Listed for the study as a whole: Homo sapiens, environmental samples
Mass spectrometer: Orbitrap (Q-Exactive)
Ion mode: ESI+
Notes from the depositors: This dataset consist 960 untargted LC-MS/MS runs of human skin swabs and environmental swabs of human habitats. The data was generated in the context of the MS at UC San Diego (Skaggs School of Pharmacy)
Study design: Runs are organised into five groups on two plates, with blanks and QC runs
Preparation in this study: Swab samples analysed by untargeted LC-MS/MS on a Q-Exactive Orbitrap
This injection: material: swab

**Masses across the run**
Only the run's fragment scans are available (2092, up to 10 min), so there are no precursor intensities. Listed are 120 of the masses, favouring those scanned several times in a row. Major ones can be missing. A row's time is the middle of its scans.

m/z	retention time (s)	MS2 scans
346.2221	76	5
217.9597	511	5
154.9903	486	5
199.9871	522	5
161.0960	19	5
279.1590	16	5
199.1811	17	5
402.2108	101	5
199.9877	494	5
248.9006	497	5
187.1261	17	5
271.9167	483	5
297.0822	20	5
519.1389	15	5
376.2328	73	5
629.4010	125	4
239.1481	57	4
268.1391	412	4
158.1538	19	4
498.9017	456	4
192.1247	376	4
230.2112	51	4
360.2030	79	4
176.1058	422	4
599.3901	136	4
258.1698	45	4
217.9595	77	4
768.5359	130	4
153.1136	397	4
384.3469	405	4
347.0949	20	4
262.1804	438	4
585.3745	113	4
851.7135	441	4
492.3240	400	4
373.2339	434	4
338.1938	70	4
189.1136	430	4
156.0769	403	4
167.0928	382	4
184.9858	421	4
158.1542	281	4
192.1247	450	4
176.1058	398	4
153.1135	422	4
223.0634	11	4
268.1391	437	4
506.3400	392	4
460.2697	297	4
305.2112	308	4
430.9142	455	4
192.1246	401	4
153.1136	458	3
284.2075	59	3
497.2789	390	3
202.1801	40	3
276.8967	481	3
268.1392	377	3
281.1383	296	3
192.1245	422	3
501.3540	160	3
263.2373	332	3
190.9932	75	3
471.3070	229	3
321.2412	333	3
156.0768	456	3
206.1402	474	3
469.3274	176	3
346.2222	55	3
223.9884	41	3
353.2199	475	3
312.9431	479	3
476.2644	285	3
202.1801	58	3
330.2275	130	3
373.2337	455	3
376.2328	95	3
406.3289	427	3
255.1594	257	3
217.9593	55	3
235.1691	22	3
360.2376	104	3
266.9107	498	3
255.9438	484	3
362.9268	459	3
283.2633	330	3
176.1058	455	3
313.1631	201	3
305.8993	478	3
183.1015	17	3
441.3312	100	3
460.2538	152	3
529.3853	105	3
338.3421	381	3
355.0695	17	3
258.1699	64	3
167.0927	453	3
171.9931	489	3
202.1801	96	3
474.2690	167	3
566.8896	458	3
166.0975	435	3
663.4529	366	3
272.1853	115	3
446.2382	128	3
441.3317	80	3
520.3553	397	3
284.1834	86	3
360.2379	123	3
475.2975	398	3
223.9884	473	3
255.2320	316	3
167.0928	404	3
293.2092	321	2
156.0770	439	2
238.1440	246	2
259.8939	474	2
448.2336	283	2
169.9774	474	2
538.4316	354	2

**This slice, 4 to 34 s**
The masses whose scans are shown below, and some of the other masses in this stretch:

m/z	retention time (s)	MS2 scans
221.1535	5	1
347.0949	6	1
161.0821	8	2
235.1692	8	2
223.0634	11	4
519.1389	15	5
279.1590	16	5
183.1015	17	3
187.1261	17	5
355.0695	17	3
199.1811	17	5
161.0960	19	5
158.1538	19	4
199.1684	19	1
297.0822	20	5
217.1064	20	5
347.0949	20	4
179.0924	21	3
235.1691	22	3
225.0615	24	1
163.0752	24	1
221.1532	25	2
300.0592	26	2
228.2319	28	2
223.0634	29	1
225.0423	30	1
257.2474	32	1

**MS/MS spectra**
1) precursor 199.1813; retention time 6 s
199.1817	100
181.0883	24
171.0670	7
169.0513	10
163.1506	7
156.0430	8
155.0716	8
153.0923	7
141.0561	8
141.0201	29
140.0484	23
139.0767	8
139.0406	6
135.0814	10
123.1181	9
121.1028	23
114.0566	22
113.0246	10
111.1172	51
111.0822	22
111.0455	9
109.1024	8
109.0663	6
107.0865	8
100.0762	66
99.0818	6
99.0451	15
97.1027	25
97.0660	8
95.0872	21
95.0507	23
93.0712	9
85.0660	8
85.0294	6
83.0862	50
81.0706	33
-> Tentative composition C11H23N2O+. This ion alone may not settle the call.

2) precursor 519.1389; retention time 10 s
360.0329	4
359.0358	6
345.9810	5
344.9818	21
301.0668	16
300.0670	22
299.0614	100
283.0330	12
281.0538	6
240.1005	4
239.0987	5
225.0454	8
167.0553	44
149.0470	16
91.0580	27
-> Likely siloxane background ion.

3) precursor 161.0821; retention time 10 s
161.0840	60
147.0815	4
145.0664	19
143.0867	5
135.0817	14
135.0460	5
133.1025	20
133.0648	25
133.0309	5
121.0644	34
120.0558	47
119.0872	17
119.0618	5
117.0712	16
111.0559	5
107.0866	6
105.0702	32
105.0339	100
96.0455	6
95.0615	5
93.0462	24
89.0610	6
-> Tentative composition C8H9N4+.

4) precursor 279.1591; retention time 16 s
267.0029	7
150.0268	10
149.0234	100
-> Tentatively Dibutyl phthalate, CCCCOC(=O)c1ccccc1C(=O)OCCCC or a related isomer (C16H22O4, [M+H]+). Class: Benzene and substituted derivatives. A better scan would help confirm this.
Peaks:
  149.0234 C8H5O3+

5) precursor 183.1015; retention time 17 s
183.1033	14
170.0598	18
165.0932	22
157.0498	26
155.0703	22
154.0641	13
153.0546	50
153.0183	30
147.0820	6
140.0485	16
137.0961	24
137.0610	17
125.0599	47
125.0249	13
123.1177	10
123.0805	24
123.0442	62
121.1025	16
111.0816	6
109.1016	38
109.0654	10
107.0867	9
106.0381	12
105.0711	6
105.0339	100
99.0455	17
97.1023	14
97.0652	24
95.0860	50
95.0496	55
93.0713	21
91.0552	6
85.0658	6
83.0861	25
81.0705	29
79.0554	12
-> Ion C10H15O3+, likely [M+H]+ of C10H14O3; structure open.
Peaks:
  183.1033 precursor
  155.0703 C8H11O3+ loss of C2H4
  153.0546 C8H9O3+ loss of C2H6
  147.0820 C10H11O+ loss of 2 H2O
  137.0961 C9H13O+ loss of CH2O2
  137.0610 C8H9O2+ loss of C2H6O
  125.0599 C7H9O2+ loss of C3H6O
  123.0805 C8H11O+ loss of C2H4O2
  123.0442 C7H7O2+ loss of C3H8O
  121.1025 C9H13+ loss of CH2O3
  111.0816 C7H11O+ loss of C3H4O2
  109.1016 C8H13+ loss of C2H2O3
  109.0654 C7H9O+ loss of C3H6O2
  107.0867 C8H11+ loss of C2H4O3
  105.0711 C8H9+ loss of C2H6O3
  105.0339 C7H5O+
  97.1023 C7H13+ loss of C3H2O3
  97.0652 C6H9O+ loss of C4H6O2
  95.0860 C7H11+ loss of C3H4O3
  95.0496 C6H7O+ loss of C4H8O2
  91.0552 C7H7+ loss of C3H8O3
  85.0658 C5H9O+ loss of C5H6O2
  83.0861 C6H11+
  81.0705 C6H9+
  79.0554 C6H7+

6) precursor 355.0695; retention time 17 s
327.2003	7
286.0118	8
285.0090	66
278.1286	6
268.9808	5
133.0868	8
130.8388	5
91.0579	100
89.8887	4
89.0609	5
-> Likely siloxane background ion. A better scan would help confirm this.

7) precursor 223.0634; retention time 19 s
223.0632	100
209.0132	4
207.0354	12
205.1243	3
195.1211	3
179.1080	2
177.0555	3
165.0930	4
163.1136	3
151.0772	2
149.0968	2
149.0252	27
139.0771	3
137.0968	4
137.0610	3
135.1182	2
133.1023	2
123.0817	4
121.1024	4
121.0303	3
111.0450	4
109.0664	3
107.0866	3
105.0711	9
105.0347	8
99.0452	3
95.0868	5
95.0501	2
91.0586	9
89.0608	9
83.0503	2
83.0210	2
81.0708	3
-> No annotation.

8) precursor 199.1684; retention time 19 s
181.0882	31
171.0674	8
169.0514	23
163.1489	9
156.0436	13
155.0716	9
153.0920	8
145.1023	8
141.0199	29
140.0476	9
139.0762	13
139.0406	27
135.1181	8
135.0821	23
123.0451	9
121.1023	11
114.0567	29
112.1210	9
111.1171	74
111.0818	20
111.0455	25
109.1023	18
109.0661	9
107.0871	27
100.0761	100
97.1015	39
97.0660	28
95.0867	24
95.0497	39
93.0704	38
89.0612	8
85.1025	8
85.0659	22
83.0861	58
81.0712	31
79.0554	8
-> Composition C12H23O2+; not identified further.
Peaks:
  163.1489 C12H19+ loss of 2 H2O
  135.1181 C10H15+
  121.1023 C9H13+
  111.1171 C8H15+ loss of C4H8O2
  111.0818 C7H11O+ loss of C5H12O
  109.1023 C8H13+ loss of C4H10O2
  109.0661 C7H9O+
  97.1015 C7H13+
  97.0660 C6H9O+
  95.0867 C7H11+
  95.0497 C6H7O+
  93.0704 C7H9+
  85.1025 C6H13+
  85.0659 C5H9O+
  83.0861 C6H11+
  79.0554 C6H7+

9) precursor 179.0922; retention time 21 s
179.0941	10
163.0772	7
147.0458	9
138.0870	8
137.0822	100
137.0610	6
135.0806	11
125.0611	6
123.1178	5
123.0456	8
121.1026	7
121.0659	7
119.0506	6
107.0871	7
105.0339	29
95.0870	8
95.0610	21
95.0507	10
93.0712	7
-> Tentative composition C8H11N4O+. A better scan would help confirm this.
Peaks:
  179.0941 precursor
  137.0822 C6H9N4+ loss of C2H2O
  135.0806 C7H9N3+•
  95.0610 C5H7N2+ loss of C3H4N2O

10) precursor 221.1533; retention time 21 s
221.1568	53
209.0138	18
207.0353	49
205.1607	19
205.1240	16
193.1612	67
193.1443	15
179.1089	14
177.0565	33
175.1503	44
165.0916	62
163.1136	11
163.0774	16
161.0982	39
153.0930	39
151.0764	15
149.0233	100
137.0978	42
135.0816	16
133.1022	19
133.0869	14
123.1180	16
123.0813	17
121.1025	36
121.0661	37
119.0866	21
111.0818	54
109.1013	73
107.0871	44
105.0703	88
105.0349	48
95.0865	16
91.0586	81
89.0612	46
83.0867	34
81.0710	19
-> Possibly a dimer of the ion at 111.0818. Losses from the precursor: C4H8 to 165.0916. Small ions: 151.0764 C9H11O2+, 133.1022 C10H13+, 123.0813 C8H11O+, 109.1013 C8H13+, 105.0703 C8H9+.

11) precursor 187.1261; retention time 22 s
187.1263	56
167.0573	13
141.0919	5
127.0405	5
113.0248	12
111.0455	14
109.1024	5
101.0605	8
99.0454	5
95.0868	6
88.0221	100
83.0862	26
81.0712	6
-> Ion C9H19N2S+, likely [M+H]+ of C9H18N2S; structure open. A better scan would help confirm this.
Candidates for C9H18N2S [M+H]+, with the chance of each:
  3-cyclohexyl-1,1-dimethylthiourea, CN(C)C(=S)NC1CCCCC1 0.21
  3-butyl-2,3,6,7-tetrahydro-1,4-thiazepin-5-amine, CCCCC1CSCCC(N)=N1 0.03
  something else 0.76
Peaks:
  187.1263 precursor
  109.1024 C8H13+ loss of CH6N2S
  95.0868 C7H11+ loss of C2H8N2S
  88.0221 C3H6NS+ loss of C6H13N
  83.0862 C6H11+

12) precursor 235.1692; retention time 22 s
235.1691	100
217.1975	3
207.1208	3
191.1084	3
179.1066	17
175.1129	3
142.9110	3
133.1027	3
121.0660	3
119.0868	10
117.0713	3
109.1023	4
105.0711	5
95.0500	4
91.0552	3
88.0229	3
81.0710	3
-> Likely 3,5-Ditert-butyl-4-hydroxybenzaldehyde, CC(C)(C)c1cc(C=O)cc(C(C)(C)C)c1O (C15H22O2, [M+H]+).
Candidates for C15H22O2 [M+H]+, with the chance of each:
  3,5-Ditert-butyl-4-hydroxybenzaldehyde, CC(C)(C)c1cc(C=O)cc(C(C)(C)C)c1O 0.81
  something else 0.19
Peaks:
  235.1691 precursor
  179.1066 C11H15O2+ loss of C4H8
  175.1129 C12H15O+ loss of C3H8O
  121.0660 C8H9O+
  119.0868 C9H11+
  117.0713 C9H9+
  109.1023 C8H13+
  105.0711 C8H9+
  95.0500 C6H7O+
  91.0552 C7H7+ benzyl/tropylium
  81.0710 C6H9+

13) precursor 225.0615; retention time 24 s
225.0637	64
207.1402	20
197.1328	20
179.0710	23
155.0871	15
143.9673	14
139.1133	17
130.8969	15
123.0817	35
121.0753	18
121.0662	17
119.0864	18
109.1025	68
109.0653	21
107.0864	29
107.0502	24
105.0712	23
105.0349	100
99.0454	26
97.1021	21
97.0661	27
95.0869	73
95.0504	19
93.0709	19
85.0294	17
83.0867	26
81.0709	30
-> No annotation.

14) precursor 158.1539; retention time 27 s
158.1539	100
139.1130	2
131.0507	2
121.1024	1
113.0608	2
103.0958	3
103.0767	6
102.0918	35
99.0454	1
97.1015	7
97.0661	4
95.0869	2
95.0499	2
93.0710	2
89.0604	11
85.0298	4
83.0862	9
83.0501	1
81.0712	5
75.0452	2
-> Ion C9H20NO+, likely [M+H]+ of C9H19NO; structure open.
Peaks:
  158.1539 precursor
  102.0918 C5H12NO+ loss of C4H8
  97.1015 C7H13+ loss of C2H7NO
  83.0862 C6H11+ loss of C3H9NO
  83.0501 C5H7O+

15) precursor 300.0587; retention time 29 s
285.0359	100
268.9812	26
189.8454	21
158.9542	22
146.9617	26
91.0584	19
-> Likely siloxane background ion. A better scan would help confirm this.

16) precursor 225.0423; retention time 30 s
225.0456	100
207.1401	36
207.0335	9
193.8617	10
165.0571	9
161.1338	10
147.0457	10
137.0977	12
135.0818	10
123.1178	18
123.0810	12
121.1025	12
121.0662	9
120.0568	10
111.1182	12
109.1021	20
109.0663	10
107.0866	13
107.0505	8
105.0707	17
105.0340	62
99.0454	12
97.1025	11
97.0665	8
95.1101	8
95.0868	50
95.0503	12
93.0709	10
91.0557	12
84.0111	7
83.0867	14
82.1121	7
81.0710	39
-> Losses from the precursor: H2O to 207.0335. Small ions: 105.0707 C8H9+.

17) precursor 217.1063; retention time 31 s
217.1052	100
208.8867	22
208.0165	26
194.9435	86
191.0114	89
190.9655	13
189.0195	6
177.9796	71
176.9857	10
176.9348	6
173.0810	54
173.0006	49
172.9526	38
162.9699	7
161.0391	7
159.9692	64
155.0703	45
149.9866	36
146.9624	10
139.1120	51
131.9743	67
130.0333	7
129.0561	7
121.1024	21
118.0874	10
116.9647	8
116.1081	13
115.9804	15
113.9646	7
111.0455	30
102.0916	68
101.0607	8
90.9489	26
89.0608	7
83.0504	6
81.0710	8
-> Small ions: 139.1120 C9H15O+.

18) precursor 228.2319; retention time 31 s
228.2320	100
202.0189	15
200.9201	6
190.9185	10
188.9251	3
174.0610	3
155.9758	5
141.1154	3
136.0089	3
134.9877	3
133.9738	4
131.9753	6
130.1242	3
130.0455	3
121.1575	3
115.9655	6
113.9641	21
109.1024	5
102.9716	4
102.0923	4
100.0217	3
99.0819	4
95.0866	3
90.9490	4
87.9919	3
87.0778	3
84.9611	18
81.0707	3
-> Tentative composition C14H30NO+. A better scan would help confirm this.

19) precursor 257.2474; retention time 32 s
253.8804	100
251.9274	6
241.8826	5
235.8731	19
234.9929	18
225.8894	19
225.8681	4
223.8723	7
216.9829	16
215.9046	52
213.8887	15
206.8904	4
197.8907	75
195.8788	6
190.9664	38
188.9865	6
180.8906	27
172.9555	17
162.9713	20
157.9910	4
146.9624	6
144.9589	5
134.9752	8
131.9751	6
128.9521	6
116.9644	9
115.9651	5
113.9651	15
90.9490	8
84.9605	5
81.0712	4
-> Tentative composition C16H33O2+. A better scan would help confirm this. Much of the strong signal is not assigned to this ion.

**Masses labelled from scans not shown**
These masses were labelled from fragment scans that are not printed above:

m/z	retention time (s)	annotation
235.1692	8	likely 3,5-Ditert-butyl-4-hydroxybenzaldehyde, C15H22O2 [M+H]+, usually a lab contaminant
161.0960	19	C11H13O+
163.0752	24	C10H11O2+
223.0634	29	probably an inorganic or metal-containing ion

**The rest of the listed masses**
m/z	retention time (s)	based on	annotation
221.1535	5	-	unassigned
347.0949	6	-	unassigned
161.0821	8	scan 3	tentatively C8H9N4+
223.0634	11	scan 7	unassigned
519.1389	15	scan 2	probably a siloxane background ion
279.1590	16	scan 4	tentatively Dibutyl phthalate or an isomer, C16H22O4 [M+H]+, usually a lab contaminant
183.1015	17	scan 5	probably C10H14O3 [M+H]+
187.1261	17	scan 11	probably C9H18N2S [M+H]+
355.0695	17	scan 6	probably a siloxane background ion
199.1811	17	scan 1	tentatively C11H23N2O+
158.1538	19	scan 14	probably C9H19NO [M+H]+
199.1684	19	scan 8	C12H23O2+
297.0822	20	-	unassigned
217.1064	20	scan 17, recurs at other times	unassigned (perhaps background, or a peak's tail)
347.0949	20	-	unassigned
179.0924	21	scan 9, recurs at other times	tentatively C8H11N4O+ (perhaps background, or a peak's tail)
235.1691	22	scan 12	likely 3,5-Ditert-butyl-4-hydroxybenzaldehyde, C15H22O2 [M+H]+, usually a lab contaminant
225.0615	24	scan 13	unassigned
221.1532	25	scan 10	unassigned
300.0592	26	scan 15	probably a siloxane background ion
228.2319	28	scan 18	tentatively C14H30NO+
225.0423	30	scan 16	unassigned
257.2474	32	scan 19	tentatively C16H33O2+ (the spectrum may be mixed)